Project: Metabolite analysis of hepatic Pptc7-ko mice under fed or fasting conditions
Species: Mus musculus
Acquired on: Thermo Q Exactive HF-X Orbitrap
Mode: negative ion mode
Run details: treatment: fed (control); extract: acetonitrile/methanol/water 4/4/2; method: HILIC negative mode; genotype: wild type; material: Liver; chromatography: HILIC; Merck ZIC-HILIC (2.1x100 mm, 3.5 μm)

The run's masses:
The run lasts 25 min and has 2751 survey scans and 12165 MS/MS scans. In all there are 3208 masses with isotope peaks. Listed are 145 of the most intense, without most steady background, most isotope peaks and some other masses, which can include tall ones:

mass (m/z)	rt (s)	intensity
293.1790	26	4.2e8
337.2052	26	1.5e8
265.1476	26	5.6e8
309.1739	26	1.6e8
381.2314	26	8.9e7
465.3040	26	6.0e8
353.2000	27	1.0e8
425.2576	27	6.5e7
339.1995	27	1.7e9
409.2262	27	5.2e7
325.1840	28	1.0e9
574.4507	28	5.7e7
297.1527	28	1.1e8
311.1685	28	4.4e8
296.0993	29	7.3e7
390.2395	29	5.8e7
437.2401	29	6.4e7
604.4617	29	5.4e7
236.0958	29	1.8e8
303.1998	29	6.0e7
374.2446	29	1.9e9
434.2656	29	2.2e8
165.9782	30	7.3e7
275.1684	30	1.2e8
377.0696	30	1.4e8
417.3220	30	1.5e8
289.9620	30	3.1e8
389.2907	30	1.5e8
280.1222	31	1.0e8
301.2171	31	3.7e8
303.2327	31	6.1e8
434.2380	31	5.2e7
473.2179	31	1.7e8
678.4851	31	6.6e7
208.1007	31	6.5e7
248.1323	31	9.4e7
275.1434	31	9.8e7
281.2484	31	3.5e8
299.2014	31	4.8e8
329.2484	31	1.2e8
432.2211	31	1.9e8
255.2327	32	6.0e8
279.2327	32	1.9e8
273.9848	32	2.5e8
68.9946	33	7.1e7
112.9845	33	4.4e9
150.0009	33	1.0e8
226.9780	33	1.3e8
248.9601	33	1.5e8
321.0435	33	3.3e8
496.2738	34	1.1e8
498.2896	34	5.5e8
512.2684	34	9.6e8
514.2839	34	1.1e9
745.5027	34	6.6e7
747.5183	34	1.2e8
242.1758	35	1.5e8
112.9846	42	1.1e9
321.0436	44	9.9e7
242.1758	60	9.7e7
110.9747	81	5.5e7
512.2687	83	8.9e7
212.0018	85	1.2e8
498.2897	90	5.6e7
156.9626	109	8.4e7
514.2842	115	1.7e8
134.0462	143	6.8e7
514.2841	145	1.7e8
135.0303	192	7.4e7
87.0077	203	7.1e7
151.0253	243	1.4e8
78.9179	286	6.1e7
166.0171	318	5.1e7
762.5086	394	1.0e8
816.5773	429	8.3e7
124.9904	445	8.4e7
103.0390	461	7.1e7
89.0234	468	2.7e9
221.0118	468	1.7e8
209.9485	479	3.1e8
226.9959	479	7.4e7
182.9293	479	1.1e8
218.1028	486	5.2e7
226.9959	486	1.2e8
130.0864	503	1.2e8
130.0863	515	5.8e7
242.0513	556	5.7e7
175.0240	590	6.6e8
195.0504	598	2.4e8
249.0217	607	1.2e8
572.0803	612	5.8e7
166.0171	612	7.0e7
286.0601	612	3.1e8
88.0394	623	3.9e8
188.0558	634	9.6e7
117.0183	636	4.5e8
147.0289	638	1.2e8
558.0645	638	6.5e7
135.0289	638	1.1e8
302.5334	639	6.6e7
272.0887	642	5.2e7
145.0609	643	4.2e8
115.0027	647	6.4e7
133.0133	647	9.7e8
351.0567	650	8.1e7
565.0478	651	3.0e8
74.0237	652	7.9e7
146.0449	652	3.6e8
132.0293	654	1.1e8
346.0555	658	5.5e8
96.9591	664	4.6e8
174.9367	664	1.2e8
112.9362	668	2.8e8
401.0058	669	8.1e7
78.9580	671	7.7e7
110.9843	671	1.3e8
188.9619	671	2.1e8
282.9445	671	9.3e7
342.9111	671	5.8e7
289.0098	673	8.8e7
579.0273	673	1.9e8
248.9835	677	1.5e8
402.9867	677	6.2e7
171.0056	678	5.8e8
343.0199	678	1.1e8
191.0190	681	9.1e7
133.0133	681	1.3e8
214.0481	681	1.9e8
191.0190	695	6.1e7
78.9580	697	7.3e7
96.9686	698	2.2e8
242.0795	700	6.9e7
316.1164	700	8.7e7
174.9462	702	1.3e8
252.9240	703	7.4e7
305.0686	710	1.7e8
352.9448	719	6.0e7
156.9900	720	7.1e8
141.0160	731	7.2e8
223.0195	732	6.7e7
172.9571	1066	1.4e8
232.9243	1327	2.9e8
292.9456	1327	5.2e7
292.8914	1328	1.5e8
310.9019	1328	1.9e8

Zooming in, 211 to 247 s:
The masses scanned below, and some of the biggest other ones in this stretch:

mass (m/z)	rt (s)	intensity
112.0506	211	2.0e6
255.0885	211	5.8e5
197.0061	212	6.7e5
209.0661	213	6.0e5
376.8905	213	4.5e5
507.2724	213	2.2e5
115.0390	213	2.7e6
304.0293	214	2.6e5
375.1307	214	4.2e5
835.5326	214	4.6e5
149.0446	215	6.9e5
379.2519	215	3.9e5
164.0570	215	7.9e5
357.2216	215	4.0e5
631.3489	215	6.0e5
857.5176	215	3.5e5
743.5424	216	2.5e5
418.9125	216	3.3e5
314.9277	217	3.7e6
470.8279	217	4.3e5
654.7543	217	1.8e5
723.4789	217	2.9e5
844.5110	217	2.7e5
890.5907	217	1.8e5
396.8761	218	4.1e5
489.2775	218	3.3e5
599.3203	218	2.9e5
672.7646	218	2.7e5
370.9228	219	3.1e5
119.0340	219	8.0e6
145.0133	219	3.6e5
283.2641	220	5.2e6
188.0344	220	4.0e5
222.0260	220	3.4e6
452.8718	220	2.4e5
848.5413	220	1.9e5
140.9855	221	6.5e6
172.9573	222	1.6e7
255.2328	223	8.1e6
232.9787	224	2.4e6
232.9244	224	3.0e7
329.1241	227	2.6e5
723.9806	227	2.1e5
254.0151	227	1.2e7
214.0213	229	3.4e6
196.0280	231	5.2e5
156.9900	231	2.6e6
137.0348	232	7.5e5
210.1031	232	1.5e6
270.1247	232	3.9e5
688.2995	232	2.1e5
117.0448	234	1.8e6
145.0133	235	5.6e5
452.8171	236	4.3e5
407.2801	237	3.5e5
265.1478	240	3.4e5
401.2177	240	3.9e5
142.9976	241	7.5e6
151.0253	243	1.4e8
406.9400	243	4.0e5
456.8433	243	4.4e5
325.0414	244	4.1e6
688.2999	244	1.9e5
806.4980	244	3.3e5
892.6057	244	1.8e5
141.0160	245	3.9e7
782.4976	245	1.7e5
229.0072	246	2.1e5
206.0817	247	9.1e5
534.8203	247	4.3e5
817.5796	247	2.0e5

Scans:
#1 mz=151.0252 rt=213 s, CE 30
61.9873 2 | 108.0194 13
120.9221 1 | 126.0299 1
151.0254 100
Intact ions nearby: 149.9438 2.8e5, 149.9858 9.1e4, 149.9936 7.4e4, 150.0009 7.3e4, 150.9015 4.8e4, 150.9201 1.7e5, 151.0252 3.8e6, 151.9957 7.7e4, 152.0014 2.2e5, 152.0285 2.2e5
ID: Composition C5H3N4O2-; not identified further.
Fragment ions: 108.0194 C4H2N3O-; 151.0254 C5H3N4O2- (precursor)

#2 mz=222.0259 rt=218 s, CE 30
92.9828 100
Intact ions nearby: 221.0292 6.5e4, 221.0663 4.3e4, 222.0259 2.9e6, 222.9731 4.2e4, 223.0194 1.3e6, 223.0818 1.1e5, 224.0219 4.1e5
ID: [M-H]- of C7H13NO3S2; a weak lead is 2-acetamido-3-(methylsulfanylmethylsulfanyl)propanoic acid, CSCSCC(NC(C)=O)C(=O)O or something close to it. Likely class: Carboxylic acids and derivatives.
Ranked candidates for C7H13NO3S2 [M-H]-: 0.28 2-acetamido-3-(methylsulfanylmethylsulfanyl)propanoic acid, CSCSCC(NC(C)=O)C(=O)O; 0.72 something else
Fragment ions: 92.9828 C2H5S2-

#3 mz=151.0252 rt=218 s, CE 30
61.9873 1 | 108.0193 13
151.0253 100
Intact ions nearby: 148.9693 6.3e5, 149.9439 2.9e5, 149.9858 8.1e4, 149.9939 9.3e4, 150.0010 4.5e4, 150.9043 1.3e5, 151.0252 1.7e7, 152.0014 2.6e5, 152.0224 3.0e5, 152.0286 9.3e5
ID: Likely formula C5H4N4O2 ([M-H]-, ion C5H3N4O2-).
Ranked candidates for C5H4N4O2 [M-H]-: 0.17 Oxypurinol, O=c1nc2[nH][nH]cc-2c(=O)[nH]1; 0.83 something else
Fragment ions: 108.0193 C4H2N3O-; 151.0253 C5H3N4O2- (precursor)

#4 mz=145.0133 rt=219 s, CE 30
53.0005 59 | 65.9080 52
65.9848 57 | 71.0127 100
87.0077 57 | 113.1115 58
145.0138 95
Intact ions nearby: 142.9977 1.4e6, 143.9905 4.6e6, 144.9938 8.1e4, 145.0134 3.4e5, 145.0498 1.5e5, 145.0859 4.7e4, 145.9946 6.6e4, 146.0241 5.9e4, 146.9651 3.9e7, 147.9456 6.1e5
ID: Tentative composition C5H5O5-. A better scan would help confirm this.

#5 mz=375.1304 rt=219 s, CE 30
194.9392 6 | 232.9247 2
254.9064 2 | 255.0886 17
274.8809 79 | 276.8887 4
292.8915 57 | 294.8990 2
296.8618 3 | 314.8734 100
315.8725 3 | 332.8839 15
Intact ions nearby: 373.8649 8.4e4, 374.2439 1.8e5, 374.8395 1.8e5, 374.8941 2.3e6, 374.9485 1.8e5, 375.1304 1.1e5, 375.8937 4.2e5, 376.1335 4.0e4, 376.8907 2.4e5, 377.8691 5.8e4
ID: Composition C17H19N4O6-; not identified further. Much of the strong signal is not assigned to this ion. The spectrum may be mixed.

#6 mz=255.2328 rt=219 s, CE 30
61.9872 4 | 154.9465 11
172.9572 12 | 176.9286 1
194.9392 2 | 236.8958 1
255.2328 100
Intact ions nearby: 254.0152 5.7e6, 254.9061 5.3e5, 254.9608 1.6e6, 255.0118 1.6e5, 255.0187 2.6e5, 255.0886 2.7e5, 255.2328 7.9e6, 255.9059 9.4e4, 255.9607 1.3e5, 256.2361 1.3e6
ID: Tentative composition C16H31O2-.

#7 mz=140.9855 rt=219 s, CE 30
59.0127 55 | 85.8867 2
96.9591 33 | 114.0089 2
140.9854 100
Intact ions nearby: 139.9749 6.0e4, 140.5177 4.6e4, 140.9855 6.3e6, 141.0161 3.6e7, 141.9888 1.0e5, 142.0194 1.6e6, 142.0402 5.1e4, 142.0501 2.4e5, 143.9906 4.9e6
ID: Tentative composition C2H5O5S-. A better scan would help confirm this. The spectrum may be mixed.
Fragment ions: 59.0127 C2H3O2-; 96.9591 HO4S-; 140.9854 C2H5O5S- (precursor)

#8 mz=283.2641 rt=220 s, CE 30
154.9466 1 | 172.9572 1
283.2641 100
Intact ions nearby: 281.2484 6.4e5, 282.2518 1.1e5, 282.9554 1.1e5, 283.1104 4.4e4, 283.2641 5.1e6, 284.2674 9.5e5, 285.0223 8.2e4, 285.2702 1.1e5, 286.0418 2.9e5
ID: Composition C18H35O2-; not identified further.

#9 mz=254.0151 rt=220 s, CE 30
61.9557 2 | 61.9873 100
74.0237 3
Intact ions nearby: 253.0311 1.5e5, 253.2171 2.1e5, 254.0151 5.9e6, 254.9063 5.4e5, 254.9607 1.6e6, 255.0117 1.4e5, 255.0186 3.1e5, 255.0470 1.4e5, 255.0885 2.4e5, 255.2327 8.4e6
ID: Tentative formulas, best first: C7H12NO5S2- 0.14.

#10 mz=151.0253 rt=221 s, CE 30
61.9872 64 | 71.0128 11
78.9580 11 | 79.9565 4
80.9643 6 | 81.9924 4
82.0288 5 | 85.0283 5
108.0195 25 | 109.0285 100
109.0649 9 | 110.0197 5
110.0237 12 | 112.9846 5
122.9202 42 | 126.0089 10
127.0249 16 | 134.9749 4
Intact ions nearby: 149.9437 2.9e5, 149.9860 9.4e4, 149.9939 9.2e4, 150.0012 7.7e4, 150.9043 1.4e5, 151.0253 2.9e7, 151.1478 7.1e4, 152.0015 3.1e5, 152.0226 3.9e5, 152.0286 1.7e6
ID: Tentative composition C5H3N4O2-. A better scan would help confirm this.

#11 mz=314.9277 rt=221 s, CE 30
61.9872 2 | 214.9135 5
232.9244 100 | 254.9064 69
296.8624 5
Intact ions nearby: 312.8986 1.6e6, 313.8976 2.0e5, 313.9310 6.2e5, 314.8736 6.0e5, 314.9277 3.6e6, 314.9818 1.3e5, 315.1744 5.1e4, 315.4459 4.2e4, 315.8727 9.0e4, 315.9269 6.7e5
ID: Reads as inorganic or metal-containing ion.

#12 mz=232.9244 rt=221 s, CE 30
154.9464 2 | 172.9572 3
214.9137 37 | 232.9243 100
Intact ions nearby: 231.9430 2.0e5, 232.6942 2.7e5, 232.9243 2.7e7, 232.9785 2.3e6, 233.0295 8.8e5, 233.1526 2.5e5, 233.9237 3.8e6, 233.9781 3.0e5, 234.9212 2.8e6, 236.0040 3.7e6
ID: Reads as inorganic or metal-containing ion.

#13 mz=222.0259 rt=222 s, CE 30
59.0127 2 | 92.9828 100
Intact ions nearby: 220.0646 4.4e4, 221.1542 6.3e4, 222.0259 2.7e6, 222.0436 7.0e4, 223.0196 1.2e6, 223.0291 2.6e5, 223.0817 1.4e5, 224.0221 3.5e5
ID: [M-H]- of C7H13NO3S2; a weak lead is 2-acetamido-3-(methylsulfanylmethylsulfanyl)propanoic acid, CSCSCC(NC(C)=O)C(=O)O or something close to it. Likely class: Carboxylic acids and derivatives.
Ranked candidates for C7H13NO3S2 [M-H]-: 0.28 2-acetamido-3-(methylsulfanylmethylsulfanyl)propanoic acid, CSCSCC(NC(C)=O)C(=O)O; 0.72 something else
Fragment ions: 92.9828 C2H5S2-

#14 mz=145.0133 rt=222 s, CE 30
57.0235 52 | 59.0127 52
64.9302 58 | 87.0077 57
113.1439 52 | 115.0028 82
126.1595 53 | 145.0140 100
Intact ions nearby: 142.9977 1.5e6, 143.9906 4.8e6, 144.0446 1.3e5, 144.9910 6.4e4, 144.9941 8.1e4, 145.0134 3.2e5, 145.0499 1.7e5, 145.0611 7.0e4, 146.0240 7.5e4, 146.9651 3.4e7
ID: Tentative composition C5H5O5-. A better scan would help confirm this. The spectrum may be mixed.

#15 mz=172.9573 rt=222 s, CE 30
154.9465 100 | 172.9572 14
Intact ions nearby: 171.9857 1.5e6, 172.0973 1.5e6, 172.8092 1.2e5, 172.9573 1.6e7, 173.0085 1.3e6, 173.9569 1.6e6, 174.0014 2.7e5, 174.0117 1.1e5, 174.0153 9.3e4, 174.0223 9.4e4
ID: Reads as inorganic or metal-containing ion.

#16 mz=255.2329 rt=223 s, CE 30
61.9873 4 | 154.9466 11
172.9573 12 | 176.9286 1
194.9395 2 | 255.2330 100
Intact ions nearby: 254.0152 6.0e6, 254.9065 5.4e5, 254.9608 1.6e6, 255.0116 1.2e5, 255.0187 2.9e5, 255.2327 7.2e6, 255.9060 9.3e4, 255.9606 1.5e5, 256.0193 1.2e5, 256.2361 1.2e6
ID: Tentative composition C16H31O2-.

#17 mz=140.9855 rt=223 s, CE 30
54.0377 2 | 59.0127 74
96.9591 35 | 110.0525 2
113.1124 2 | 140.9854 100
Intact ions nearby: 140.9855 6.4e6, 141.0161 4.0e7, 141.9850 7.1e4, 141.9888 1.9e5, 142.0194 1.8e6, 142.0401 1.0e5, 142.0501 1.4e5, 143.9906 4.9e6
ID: Tentative composition C2H5O5S-. A better scan would help confirm this. The spectrum may be mixed.
Fragment ions: 59.0127 C2H3O2-; 96.9591 HO4S-; 140.9854 C2H5O5S- (precursor)

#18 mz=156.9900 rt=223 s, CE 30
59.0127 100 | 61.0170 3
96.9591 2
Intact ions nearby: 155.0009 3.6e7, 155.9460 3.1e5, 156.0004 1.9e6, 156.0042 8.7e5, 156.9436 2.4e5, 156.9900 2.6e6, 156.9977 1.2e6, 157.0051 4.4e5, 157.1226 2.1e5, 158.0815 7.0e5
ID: Precursor loses H3PO4 to 59.0127.

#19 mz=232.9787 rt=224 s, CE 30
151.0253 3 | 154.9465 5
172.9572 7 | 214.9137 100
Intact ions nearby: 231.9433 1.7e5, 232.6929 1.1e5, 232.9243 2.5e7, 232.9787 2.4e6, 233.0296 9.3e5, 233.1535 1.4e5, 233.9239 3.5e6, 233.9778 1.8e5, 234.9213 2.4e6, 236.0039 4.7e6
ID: Reads as inorganic or metal-containing ion. The spectrum may be mixed.

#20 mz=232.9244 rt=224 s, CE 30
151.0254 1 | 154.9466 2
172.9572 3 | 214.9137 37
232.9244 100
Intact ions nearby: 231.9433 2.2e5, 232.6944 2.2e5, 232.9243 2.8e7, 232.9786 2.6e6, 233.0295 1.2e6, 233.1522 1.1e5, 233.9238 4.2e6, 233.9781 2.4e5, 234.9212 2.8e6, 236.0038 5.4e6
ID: Reads as inorganic or metal-containing ion.

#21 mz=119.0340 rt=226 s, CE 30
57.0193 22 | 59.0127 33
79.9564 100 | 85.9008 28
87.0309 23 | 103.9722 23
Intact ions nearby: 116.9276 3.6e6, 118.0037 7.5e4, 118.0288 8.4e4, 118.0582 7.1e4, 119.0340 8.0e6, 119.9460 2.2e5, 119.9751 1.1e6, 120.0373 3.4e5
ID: Precursor loses C2H4O2 to 59.0127.

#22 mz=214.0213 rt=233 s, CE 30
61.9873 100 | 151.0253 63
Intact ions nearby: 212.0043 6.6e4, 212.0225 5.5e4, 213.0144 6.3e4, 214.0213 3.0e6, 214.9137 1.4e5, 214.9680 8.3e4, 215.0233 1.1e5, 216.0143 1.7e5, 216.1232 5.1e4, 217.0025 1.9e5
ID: Tentative formulas, best first: C5H12NO4S2- 0.58.

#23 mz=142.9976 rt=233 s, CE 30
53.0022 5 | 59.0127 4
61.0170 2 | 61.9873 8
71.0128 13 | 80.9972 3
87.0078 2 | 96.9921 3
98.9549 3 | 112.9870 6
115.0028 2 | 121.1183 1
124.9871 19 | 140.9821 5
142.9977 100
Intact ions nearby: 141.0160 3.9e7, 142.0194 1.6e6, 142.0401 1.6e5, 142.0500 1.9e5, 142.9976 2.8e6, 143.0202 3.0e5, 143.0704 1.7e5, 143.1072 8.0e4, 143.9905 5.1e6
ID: Composition C5H3O5-; not identified further.
Fragment ions: 53.0022 C3HO-; 59.0127 C2H3O2-; 71.0128 C3H3O2-; 80.9972 C4HO2-; 87.0078 C3H3O3-; 96.9921 C4HO3-; 112.9870 C4HO4-; 115.0028 C4H3O4-; 142.9977 C5H3O5- (precursor)

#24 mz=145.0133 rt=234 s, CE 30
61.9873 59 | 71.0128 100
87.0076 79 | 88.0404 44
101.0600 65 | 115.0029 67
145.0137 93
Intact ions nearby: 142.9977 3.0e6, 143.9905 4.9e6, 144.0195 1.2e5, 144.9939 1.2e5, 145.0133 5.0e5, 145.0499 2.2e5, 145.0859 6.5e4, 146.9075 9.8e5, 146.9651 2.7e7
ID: Composition C5H5O5-; not identified further.
Fragment ions: 71.0128 C3H3O2-; 87.0076 C3H3O3-; 115.0029 C4H3O4-; 145.0137 C5H5O5- (precursor)

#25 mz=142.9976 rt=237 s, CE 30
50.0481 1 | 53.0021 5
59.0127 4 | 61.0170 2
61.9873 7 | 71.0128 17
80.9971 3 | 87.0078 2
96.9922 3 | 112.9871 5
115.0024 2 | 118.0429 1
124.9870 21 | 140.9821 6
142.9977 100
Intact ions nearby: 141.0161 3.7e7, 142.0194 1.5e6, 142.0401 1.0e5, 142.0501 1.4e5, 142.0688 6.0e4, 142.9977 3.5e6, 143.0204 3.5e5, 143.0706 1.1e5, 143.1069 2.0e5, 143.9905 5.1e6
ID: Composition C5H3O5-; not identified further.
Fragment ions: 53.0021 C3HO-; 59.0127 C2H3O2-; 71.0128 C3H3O2-; 80.9971 C4HO2-; 87.0078 C3H3O3-; 96.9922 C4HO3-; 112.9871 C4HO4-; 115.0024 C4H3O4-; 142.9977 C5H3O5- (precursor)

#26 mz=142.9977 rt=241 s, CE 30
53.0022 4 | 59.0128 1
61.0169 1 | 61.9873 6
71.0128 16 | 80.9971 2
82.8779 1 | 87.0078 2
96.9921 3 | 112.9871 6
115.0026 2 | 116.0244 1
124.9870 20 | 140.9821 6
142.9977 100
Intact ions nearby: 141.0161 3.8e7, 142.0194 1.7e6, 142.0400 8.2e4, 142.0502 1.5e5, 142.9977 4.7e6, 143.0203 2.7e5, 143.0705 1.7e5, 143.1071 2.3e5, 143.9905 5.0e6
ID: Composition C5H3O5-; not identified further.
Fragment ions: 53.0022 C3HO-; 59.0128 C2H3O2-; 71.0128 C3H3O2-; 80.9971 C4HO2-; 87.0078 C3H3O3-; 96.9921 C4HO3-; 112.9871 C4HO4-; 115.0026 C4H3O4-; 142.9977 C5H3O5- (precursor)

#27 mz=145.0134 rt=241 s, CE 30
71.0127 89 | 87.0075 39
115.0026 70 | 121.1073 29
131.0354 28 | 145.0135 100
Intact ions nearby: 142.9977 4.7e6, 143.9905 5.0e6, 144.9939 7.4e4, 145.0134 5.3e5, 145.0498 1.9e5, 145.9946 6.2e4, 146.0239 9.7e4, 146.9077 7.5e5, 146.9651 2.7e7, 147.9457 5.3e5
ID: Composition C5H5O5-; not identified further.
Fragment ions: 71.0127 C3H3O2-; 87.0075 C3H3O3-; 115.0026 C4H3O4-; 145.0135 C5H5O5- (precursor)

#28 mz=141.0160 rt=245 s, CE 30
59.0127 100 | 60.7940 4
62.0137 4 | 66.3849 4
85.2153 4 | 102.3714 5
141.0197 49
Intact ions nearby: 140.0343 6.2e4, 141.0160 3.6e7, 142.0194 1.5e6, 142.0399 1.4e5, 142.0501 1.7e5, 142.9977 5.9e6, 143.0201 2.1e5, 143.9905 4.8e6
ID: Tentative composition C4H6NaO4-. Another ion of the same compound would help confirm this.
Fragment ions: 59.0127 C2H3O2-

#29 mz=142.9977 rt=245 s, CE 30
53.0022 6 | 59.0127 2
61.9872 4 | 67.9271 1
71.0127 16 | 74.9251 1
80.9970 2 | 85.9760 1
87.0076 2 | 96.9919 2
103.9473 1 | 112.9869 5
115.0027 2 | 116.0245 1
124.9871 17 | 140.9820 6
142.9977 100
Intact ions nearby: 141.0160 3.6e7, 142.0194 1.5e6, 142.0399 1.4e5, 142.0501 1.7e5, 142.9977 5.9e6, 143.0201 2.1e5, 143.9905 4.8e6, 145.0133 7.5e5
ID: Composition C5H3O5-; not identified further.
Fragment ions: 53.0022 C3HO-; 59.0127 C2H3O2-; 71.0127 C3H3O2-; 80.9970 C4HO2-; 87.0076 C3H3O3-; 96.9919 C4HO3-; 112.9869 C4HO4-; 115.0027 C4H3O4-; 142.9977 C5H3O5- (precursor)

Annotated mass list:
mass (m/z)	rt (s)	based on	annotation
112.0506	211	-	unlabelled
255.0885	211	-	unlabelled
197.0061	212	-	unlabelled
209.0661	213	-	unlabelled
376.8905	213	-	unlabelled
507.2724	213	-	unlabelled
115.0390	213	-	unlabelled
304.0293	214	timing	probably [M-H+CH3COONa]- of the molecule that gives 222.0260 (C7H13NO3S2)
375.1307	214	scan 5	probably C17H19N4O6- (the spectrum may be mixed)
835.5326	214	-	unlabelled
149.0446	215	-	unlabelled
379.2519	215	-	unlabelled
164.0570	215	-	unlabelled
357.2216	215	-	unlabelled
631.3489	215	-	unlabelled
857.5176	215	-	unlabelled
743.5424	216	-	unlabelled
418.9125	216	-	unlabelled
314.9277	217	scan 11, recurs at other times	probably an inorganic or metal-containing ion (perhaps background, or a peak's tail)
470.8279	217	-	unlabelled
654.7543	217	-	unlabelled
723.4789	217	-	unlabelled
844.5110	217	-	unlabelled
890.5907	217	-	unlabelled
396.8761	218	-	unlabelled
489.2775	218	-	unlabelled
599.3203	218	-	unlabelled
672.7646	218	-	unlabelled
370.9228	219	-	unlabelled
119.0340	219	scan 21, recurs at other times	unlabelled (perhaps background, or a peak's tail)
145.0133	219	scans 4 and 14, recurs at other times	tentatively C5H5O5- (perhaps background, or a peak's tail)
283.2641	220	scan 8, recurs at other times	probably C18H35O2- (perhaps background, or a peak's tail)
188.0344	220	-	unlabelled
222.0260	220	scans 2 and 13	tentatively 2-acetamido-3-(methylsulfanylmethylsulfanyl)propanoic acid or an isomer, C7H13NO3S2 [M-H]-
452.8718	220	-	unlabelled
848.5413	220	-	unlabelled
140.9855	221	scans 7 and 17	tentatively C2H5O5S- (the spectrum may be mixed)
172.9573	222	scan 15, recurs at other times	probably an inorganic or metal-containing ion (perhaps background, or a peak's tail)
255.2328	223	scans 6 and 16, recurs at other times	tentatively C16H31O2- (perhaps background, or a peak's tail)
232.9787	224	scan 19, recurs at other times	probably an inorganic or metal-containing ion (perhaps background, or a peak's tail)
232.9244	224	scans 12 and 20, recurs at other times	probably an inorganic or metal-containing ion (perhaps background, or a peak's tail)
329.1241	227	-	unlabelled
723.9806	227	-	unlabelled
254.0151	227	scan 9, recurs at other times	unlabelled (perhaps background, or a peak's tail)
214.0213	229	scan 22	unlabelled
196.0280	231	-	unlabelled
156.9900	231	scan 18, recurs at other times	unlabelled (perhaps background, or a peak's tail)
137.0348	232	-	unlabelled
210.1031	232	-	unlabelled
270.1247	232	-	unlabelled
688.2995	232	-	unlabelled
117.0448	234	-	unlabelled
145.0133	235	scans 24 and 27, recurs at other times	C5H5O5- (perhaps background, or a peak's tail)
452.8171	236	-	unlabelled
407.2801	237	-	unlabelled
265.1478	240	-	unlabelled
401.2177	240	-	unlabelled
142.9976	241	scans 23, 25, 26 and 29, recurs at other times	C5H3O5- (perhaps background, or a peak's tail)
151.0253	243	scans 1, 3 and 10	probably C5H4N4O2 [M-H]-
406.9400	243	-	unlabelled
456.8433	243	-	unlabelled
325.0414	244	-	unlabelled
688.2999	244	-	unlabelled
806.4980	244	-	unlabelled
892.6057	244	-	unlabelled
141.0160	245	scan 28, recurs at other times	tentatively C4H6NaO4- (perhaps background, or a peak's tail)
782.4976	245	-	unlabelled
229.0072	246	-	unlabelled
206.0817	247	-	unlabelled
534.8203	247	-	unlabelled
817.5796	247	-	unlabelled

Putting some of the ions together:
- At 220 s, 2 masses probably come from one molecule, tentatively 2-acetamido-3-(methylsulfanylmethylsulfanyl)propanoic acid or an isomer (C7H13NO3S2): 222.0260 [M-H]- and 304.0293 [M-H+CH3COONa]-.